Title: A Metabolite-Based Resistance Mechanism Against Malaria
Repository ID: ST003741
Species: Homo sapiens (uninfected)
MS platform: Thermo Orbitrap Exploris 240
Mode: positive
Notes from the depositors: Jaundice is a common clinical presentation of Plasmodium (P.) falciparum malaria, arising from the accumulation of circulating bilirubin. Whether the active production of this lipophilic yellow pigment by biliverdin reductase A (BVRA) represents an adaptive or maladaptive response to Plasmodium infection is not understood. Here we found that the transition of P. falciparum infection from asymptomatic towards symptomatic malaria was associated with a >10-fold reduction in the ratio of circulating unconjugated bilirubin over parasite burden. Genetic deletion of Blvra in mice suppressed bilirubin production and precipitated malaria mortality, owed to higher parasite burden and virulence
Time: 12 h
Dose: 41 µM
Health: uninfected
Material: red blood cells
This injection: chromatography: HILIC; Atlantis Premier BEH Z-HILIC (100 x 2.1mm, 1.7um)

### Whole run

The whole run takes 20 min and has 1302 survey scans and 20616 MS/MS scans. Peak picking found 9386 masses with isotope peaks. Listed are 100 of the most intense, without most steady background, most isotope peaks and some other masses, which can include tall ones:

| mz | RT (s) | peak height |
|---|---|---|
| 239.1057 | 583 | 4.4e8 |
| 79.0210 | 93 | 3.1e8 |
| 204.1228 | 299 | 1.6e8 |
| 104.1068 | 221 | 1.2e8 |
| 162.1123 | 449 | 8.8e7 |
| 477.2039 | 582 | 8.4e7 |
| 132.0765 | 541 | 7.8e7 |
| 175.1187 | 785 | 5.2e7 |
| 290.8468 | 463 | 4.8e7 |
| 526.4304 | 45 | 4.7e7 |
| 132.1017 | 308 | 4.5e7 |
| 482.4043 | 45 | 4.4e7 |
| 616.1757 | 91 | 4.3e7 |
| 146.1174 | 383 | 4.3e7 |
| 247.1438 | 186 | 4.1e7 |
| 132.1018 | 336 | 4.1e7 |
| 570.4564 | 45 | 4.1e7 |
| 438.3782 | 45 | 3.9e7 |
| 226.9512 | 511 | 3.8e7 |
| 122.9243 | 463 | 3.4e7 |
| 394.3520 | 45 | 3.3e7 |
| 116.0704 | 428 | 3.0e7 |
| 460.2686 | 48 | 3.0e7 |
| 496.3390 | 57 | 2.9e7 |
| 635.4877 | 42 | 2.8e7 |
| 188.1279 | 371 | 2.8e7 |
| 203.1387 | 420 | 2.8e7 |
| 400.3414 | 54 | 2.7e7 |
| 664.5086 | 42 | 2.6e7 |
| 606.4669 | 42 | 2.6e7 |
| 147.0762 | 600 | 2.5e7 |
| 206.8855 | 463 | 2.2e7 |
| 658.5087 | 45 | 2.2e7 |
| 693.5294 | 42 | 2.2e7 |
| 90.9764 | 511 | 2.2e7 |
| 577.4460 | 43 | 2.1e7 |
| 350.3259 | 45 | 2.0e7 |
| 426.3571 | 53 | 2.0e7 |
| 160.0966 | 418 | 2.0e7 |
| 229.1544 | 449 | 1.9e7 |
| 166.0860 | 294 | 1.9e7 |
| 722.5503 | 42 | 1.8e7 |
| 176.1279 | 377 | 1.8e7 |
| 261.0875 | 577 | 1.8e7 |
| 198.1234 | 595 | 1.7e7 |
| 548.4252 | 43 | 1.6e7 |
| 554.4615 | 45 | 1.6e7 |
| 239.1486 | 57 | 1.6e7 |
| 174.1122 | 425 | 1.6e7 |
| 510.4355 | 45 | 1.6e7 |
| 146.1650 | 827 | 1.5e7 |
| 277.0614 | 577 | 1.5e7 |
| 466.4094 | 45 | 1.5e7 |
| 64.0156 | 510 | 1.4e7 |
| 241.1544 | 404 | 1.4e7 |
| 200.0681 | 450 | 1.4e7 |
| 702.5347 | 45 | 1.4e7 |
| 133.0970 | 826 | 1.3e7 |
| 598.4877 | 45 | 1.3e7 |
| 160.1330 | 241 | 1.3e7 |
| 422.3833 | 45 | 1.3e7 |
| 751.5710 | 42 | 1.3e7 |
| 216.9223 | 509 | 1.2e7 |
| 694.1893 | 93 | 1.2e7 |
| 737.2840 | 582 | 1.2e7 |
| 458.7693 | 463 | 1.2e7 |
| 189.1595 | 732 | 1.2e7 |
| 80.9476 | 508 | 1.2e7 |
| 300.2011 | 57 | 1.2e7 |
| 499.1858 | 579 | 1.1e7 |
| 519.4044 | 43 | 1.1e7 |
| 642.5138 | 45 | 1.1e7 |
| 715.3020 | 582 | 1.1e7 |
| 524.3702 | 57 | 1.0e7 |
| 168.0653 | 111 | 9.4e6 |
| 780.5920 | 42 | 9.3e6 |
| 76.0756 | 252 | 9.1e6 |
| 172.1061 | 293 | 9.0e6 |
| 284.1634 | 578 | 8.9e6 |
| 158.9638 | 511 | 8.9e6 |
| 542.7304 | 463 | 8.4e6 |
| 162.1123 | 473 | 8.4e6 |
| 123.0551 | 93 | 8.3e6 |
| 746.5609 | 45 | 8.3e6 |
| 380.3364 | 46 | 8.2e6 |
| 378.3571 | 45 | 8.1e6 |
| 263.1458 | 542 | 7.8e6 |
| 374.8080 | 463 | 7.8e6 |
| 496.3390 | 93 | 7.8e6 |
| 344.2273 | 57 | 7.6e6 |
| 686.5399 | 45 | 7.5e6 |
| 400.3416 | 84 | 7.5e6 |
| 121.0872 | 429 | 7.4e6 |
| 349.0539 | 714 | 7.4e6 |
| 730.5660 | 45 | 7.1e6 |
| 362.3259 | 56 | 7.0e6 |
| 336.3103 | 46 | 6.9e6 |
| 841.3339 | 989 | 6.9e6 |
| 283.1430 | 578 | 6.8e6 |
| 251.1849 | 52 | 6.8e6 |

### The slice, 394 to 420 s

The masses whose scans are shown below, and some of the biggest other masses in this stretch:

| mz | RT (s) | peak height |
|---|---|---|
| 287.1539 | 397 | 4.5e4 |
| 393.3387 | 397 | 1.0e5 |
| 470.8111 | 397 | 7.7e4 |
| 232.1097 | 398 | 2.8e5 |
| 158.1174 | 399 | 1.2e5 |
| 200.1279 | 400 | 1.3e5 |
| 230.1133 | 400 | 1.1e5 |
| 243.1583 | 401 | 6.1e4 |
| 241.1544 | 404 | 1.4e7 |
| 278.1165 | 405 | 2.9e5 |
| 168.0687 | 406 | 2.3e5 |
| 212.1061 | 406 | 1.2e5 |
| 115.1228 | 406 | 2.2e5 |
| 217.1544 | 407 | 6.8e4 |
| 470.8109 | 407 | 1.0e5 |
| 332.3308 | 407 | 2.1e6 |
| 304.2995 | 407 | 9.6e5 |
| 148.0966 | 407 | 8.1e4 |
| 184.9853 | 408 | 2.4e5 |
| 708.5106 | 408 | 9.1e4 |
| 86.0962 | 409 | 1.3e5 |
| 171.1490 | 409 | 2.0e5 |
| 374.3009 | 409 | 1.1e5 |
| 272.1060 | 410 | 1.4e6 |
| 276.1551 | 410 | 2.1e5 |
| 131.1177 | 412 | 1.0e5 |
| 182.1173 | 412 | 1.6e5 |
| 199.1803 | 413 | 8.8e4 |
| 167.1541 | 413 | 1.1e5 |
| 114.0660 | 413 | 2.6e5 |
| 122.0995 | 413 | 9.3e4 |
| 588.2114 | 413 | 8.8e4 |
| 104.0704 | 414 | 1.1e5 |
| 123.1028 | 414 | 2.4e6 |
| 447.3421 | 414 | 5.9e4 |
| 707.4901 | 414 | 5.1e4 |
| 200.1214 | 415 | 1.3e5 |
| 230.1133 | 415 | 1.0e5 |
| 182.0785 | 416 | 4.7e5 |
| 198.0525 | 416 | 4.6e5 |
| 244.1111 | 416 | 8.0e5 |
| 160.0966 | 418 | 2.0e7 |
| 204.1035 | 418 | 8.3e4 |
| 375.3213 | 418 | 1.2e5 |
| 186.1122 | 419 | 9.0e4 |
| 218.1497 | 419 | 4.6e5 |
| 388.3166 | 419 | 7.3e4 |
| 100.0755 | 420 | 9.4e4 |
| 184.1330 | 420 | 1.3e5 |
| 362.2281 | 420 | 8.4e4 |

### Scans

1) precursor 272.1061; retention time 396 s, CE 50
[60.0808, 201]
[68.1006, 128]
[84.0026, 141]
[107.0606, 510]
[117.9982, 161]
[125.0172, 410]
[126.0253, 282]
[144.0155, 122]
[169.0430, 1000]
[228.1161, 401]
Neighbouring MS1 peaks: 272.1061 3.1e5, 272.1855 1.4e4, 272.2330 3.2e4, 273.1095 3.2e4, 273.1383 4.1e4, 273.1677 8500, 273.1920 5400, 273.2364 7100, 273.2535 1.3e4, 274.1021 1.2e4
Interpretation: Composition C11H18N3O3S+; not identified further. Class: Carboxylic acids and derivatives.
Peak formulas, by exact mass:
60.0808 C3H10N+
107.0606 C6H7N2+
125.0172 C5H5N2S+
126.0253 C5H6N2S+•
169.0430 C7H9N2OS+
228.1161 C10H18N3OS+

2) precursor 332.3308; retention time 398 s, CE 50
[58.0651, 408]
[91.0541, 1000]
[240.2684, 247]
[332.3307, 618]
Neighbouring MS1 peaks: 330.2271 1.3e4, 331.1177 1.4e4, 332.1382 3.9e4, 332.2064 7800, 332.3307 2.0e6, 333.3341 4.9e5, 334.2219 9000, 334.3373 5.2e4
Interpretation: Benzyl-dimethyl-tetradecylammonium, CCCCCCCCCCCCCC[N+](C)(C)Cc1ccccc1 or a close isomer (C23H42N, [M]+). Class: Benzene and substituted derivatives.
Peak formulas, by exact mass:
58.0651 C3H8N+
91.0541 C7H7+
240.2684 C16H34N+
332.3307 C23H42N+ precursor

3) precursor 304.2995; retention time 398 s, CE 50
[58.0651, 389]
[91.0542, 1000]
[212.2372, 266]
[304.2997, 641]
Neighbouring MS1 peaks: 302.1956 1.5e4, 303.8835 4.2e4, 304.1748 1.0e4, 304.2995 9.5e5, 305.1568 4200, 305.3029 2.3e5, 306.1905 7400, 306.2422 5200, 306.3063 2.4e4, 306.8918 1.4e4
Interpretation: Benzododecinium, CCCCCCCCCCCC[N+](C)(C)Cc1ccccc1 or a close isomer (C21H38N, [M]+). Class: Benzene and substituted derivatives.
Peak formulas, by exact mass:
58.0651 C3H8N+
91.0542 C7H7+
212.2372 C14H30N+
304.2997 C21H38N+ precursor

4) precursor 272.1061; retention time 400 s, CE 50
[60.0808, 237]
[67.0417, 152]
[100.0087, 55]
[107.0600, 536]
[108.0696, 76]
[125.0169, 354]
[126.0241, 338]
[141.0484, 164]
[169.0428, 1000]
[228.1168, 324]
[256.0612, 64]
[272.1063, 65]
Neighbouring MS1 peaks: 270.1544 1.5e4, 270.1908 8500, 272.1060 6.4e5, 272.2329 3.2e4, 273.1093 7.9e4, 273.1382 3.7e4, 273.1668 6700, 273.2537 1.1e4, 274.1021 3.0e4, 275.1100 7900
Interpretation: Composition C11H18N3O3S+; not identified further. Class: Carboxylic acids and derivatives.
Peak formulas, by exact mass:
60.0808 C3H10N+
107.0600 C6H7N2+
125.0169 C5H5N2S+
126.0241 C5H6N2S+•
141.0484 C6H9N2S+
169.0428 C7H9N2OS+
228.1168 C10H18N3OS+
272.1063 C11H18N3O3S+ precursor

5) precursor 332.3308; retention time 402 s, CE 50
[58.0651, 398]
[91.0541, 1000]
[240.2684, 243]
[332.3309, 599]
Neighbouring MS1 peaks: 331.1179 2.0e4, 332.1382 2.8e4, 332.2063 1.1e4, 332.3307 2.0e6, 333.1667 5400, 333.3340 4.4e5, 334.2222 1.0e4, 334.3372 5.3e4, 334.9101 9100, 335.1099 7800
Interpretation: Benzyl-dimethyl-tetradecylammonium, CCCCCCCCCCCCCC[N+](C)(C)Cc1ccccc1 or a close isomer (C23H42N, [M]+). Class: Benzene and substituted derivatives.
Peak formulas, by exact mass:
58.0651 C3H8N+
91.0541 C7H7+
240.2684 C16H34N+
332.3309 C23H42N+ precursor

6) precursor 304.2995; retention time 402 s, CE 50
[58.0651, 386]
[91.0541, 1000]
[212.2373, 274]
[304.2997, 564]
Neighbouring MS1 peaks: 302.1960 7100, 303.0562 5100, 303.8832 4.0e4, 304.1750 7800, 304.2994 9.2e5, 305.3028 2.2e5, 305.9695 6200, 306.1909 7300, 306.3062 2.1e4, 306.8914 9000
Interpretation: Benzododecinium, CCCCCCCCCCCC[N+](C)(C)Cc1ccccc1 or a close isomer (C21H38N, [M]+). Class: Benzene and substituted derivatives.
Peak formulas, by exact mass:
58.0651 C3H8N+
91.0541 C7H7+
212.2373 C14H30N+
304.2997 C21H38N+ precursor

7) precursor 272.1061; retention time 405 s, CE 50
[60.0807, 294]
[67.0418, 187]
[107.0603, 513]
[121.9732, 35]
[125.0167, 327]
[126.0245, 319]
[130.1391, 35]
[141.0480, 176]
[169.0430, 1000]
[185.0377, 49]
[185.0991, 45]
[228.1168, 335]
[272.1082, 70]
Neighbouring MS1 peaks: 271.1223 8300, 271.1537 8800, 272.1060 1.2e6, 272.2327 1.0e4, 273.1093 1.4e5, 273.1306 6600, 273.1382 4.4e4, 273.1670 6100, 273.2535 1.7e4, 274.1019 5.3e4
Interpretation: Composition C11H18N3O3S+; not identified further. Class: Carboxylic acids and derivatives.
Peak formulas, by exact mass:
60.0807 C3H10N+
107.0603 C6H7N2+
125.0167 C5H5N2S+
126.0245 C5H6N2S+•
141.0480 C6H9N2S+
169.0430 C7H9N2OS+
185.0377 C7H9N2O2S+
185.0991 C10H17OS+
228.1168 C10H18N3OS+
272.1082 C11H18N3O3S+ precursor

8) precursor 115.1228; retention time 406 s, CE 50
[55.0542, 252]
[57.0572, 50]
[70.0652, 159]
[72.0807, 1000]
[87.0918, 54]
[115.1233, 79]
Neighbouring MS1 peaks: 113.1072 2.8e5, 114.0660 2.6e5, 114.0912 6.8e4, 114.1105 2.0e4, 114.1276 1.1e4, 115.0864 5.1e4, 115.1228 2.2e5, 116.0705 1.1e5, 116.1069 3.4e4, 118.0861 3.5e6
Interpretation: Ion C6H15N2+, likely [M+H]+ of C6H14N2; structure open.
Peak formulas, by exact mass:
55.0542 C4H7+
70.0652 C4H8N+
72.0807 C4H10N+
87.0918 C4H11N2+
115.1233 C6H15N2+ precursor
Possible structures for C6H14N2 [M+H]+ (probability):
2,4,5-trimethylimidazolidine, CC1NC(C)C(C)N1 (0.05)
2-methyl-1,3-diazepane, CC1NCCCCN1 (0.04)
N'-ethenylbutane-1,4-diamine, C=CNCCCCN (0.04)
2-(aziridin-1-yl)-2-methylpropan-1-amine, CC(C)(CN)N1CC1 (0.03)
something else (0.84)

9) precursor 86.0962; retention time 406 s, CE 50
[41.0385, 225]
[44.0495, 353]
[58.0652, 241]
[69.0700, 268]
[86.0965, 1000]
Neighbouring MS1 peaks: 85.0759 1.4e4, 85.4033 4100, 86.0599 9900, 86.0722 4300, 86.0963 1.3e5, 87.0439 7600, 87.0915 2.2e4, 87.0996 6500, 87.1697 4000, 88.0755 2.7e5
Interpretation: Composition C5H12N+; not identified further. Possibly formed in the source.
Peak formulas, by exact mass:
41.0385 C3H5+
44.0495 C2H6N+
58.0652 C3H8N+
69.0700 C5H9+
86.0965 C5H12N+ precursor

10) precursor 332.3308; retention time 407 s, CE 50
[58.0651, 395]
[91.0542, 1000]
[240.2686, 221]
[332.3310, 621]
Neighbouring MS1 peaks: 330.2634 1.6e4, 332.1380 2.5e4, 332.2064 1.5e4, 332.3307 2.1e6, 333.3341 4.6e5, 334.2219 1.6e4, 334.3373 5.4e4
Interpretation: Benzyl-dimethyl-tetradecylammonium, CCCCCCCCCCCCCC[N+](C)(C)Cc1ccccc1 or a close isomer (C23H42N, [M]+). Class: Benzene and substituted derivatives.
Peak formulas, by exact mass:
58.0651 C3H8N+
91.0542 C7H7+
240.2686 C16H34N+
332.3310 C23H42N+ precursor

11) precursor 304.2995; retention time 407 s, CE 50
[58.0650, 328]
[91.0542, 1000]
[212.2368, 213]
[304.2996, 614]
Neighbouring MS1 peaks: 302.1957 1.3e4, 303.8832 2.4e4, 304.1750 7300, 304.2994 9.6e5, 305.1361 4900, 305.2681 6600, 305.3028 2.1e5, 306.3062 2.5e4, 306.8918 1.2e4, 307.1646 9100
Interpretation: Benzododecinium, CCCCCCCCCCCC[N+](C)(C)Cc1ccccc1 or a close isomer (C21H38N, [M]+). Class: Benzene and substituted derivatives.
Peak formulas, by exact mass:
58.0650 C3H8N+
91.0542 C7H7+
212.2368 C14H30N+
304.2996 C21H38N+ precursor

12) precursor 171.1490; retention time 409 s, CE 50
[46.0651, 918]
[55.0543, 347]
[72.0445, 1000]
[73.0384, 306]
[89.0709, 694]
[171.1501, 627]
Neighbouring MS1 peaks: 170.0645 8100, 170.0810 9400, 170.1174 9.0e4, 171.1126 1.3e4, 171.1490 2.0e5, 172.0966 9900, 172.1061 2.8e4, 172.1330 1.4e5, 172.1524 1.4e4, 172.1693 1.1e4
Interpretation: Best structure, with high confidence: 3-Cyclohexyl-1,1-dimethylurea, CN(C)C(=O)NC1CCCCC1 (C9H18N2O, [M+H]+). Class: Organic carbonic acids and derivatives.
Peak formulas, by exact mass:
46.0651 C2H8N+
55.0543 C4H7+
72.0445 C3H6NO+
89.0709 C3H9N2O+
171.1501 C9H19N2O+ precursor
Possible structures for C9H18N2O [M+H]+ (probability):
3-Cyclohexyl-1,1-dimethylurea, CN(C)C(=O)NC1CCCCC1 (0.91)
something else (0.09)

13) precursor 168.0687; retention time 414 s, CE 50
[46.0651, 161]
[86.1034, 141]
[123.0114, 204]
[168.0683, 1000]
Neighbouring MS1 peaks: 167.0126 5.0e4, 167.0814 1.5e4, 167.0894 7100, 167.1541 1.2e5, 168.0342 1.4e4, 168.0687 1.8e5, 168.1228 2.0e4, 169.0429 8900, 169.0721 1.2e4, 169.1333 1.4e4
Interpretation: Best ion formula, uncertain: C5H14NO3S+.
Peak formulas, by exact mass:
46.0651 C2H8N+
123.0114 C3H7O3S+
168.0683 C5H14NO3S+ precursor

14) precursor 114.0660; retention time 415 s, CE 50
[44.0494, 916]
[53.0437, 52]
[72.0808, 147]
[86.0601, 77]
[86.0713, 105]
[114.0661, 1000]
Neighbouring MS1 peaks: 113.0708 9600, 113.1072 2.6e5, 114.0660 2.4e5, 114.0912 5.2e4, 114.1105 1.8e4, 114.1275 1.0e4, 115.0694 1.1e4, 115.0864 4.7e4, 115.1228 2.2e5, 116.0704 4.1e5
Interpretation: Likely Creatinine, CN1CC(=O)NC1=N (C4H7N3O, [M+H]+). Class: Carboxylic acids and derivatives.
Peak formulas, by exact mass:
44.0494 C2H6N+
86.0713 C3H8N3+
114.0661 C4H8N3O+ precursor
Possible structures for C4H7N3O [M+H]+ (probability):
Creatinine, CN1CC(=O)NC1=N (0.87)
something else (0.13)

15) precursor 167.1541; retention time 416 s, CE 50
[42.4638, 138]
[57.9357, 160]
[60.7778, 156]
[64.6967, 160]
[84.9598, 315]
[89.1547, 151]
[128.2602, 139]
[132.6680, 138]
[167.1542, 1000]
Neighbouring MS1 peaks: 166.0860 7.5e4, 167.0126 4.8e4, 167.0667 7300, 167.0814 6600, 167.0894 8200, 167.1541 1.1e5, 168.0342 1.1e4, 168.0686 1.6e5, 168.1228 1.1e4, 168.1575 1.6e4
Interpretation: Best ion formula, uncertain: C10H19N2+. Another ion of the same compound would help confirm this. Some main peaks are unassigned, so the spectrum may be mixed.

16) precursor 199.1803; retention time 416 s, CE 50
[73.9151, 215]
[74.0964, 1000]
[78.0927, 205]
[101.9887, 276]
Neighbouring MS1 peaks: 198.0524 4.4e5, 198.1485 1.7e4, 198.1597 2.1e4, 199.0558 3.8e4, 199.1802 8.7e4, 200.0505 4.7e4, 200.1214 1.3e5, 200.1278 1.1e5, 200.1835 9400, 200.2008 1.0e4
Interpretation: Ion C11H23N2O+, likely [M+H]+ of C11H22N2O; structure open.
Peak formulas, by exact mass:
74.0964 C4H12N+
Possible structures for C11H22N2O [M+H]+ (probability):
1-butyl-3-cyclohexylurea, CCCCNC(=O)NC1CCCCC1 (0.13)
something else (0.87)

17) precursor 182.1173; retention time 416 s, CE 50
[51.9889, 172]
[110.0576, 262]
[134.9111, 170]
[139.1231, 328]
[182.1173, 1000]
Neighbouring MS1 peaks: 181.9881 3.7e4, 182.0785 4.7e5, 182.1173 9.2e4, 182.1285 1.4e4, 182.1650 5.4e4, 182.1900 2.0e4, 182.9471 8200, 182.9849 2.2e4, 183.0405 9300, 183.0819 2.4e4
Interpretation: Best ion formula, uncertain: C10H16NO2+. The spectrum may be mixed.

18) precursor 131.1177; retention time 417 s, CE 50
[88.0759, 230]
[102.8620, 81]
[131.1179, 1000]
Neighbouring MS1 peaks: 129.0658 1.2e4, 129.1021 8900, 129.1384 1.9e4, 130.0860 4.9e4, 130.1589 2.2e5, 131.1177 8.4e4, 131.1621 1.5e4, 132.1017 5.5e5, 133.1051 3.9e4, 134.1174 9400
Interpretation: Ion C6H15N2O+, likely [M+H]+ of C6H14N2O; structure open. A better scan would help confirm this.
Peak formulas, by exact mass:
88.0759 C4H10NO+
131.1179 C6H15N2O+ precursor

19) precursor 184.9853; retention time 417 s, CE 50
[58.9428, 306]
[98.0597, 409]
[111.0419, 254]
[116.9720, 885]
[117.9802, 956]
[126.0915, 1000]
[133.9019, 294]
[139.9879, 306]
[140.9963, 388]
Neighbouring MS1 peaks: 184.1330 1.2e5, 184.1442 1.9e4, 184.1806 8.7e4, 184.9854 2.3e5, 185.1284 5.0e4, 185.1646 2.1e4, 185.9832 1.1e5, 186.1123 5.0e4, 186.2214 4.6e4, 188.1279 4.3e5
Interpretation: Reads as inorganic or metal-containing ion. A better scan would help confirm this.

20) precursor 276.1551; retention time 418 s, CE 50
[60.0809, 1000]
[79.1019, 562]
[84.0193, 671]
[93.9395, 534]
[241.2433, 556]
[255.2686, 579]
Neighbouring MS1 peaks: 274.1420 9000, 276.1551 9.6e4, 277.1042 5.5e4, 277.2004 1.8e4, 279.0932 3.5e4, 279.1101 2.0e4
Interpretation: Best ion formula, uncertain: C11H22N3O5+. A better scan would help confirm this. Some main peaks are unassigned, so the spectrum may be mixed.

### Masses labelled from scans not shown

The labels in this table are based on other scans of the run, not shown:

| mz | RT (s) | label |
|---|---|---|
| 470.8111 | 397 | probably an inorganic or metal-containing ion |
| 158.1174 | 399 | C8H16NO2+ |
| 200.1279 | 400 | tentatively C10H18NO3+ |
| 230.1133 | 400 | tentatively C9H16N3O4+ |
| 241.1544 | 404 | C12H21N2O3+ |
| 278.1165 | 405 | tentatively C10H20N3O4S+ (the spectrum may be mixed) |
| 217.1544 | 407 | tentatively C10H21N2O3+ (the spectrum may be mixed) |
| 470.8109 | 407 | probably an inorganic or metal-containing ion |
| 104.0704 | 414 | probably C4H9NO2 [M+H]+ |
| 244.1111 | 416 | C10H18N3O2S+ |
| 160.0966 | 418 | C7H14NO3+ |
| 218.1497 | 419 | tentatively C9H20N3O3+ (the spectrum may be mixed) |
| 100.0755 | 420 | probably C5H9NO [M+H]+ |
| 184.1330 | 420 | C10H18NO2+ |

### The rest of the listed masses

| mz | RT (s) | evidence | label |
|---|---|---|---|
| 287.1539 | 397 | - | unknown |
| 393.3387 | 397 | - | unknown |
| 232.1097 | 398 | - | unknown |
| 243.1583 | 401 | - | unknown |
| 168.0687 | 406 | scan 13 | tentatively C5H14NO3S+ |
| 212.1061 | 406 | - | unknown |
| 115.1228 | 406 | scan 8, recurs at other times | probably C6H14N2 [M+H]+ (perhaps background, or a peak's tail) |
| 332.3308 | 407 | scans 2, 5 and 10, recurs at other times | Benzyl-dimethyl-tetradecylammonium or an isomer, C23H42N [M]+, usually a lab contaminant (perhaps background, or a peak's tail) |
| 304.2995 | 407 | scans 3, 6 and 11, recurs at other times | Benzododecinium or an isomer, C21H38N [M]+, usually a lab contaminant (perhaps background, or a peak's tail) |
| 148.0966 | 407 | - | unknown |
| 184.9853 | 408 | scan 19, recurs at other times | probably an inorganic or metal-containing ion (perhaps background, or a peak's tail) |
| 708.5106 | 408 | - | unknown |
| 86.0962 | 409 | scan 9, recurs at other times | C5H12N+ (perhaps background, or a peak's tail) |
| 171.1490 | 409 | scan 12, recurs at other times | 3-Cyclohexyl-1,1-dimethylurea, C9H18N2O [M+H]+ (perhaps background, or a peak's tail) |
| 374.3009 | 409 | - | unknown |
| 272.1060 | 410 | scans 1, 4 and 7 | C11H18N3O3S+ |
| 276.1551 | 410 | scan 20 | tentatively C11H22N3O5+ (the spectrum may be mixed) |
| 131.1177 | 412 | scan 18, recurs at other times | probably C6H14N2O [M+H]+ (perhaps background, or a peak's tail) |
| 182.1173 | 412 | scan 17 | tentatively C10H16NO2+ (the spectrum may be mixed) |
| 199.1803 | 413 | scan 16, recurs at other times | probably C11H22N2O [M+H]+ (perhaps background, or a peak's tail) |
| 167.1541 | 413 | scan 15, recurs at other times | tentatively C10H19N2+ (the spectrum may be mixed) (perhaps background, or a peak's tail) |
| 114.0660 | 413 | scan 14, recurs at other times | likely Creatinine, C4H7N3O [M+H]+ (perhaps background, or a peak's tail) |
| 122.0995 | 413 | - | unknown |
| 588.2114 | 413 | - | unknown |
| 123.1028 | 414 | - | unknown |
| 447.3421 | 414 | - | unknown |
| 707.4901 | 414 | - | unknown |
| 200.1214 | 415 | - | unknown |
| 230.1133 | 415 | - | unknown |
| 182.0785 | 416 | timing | probably [M+Na]+ of the molecule that gives 160.0966 (C7H13NO3) |
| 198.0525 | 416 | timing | probably [M+K]+ of the molecule that gives 160.0966 (C7H13NO3) |
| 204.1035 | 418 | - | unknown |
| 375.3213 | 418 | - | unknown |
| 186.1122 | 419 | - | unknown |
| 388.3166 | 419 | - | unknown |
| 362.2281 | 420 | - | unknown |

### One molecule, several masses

- At 418 s, 3 masses probably come from one molecule, C7H13NO3: 160.0966 [M+H]+, 182.0785 [M+Na]+ and 198.0525 [M+K]+.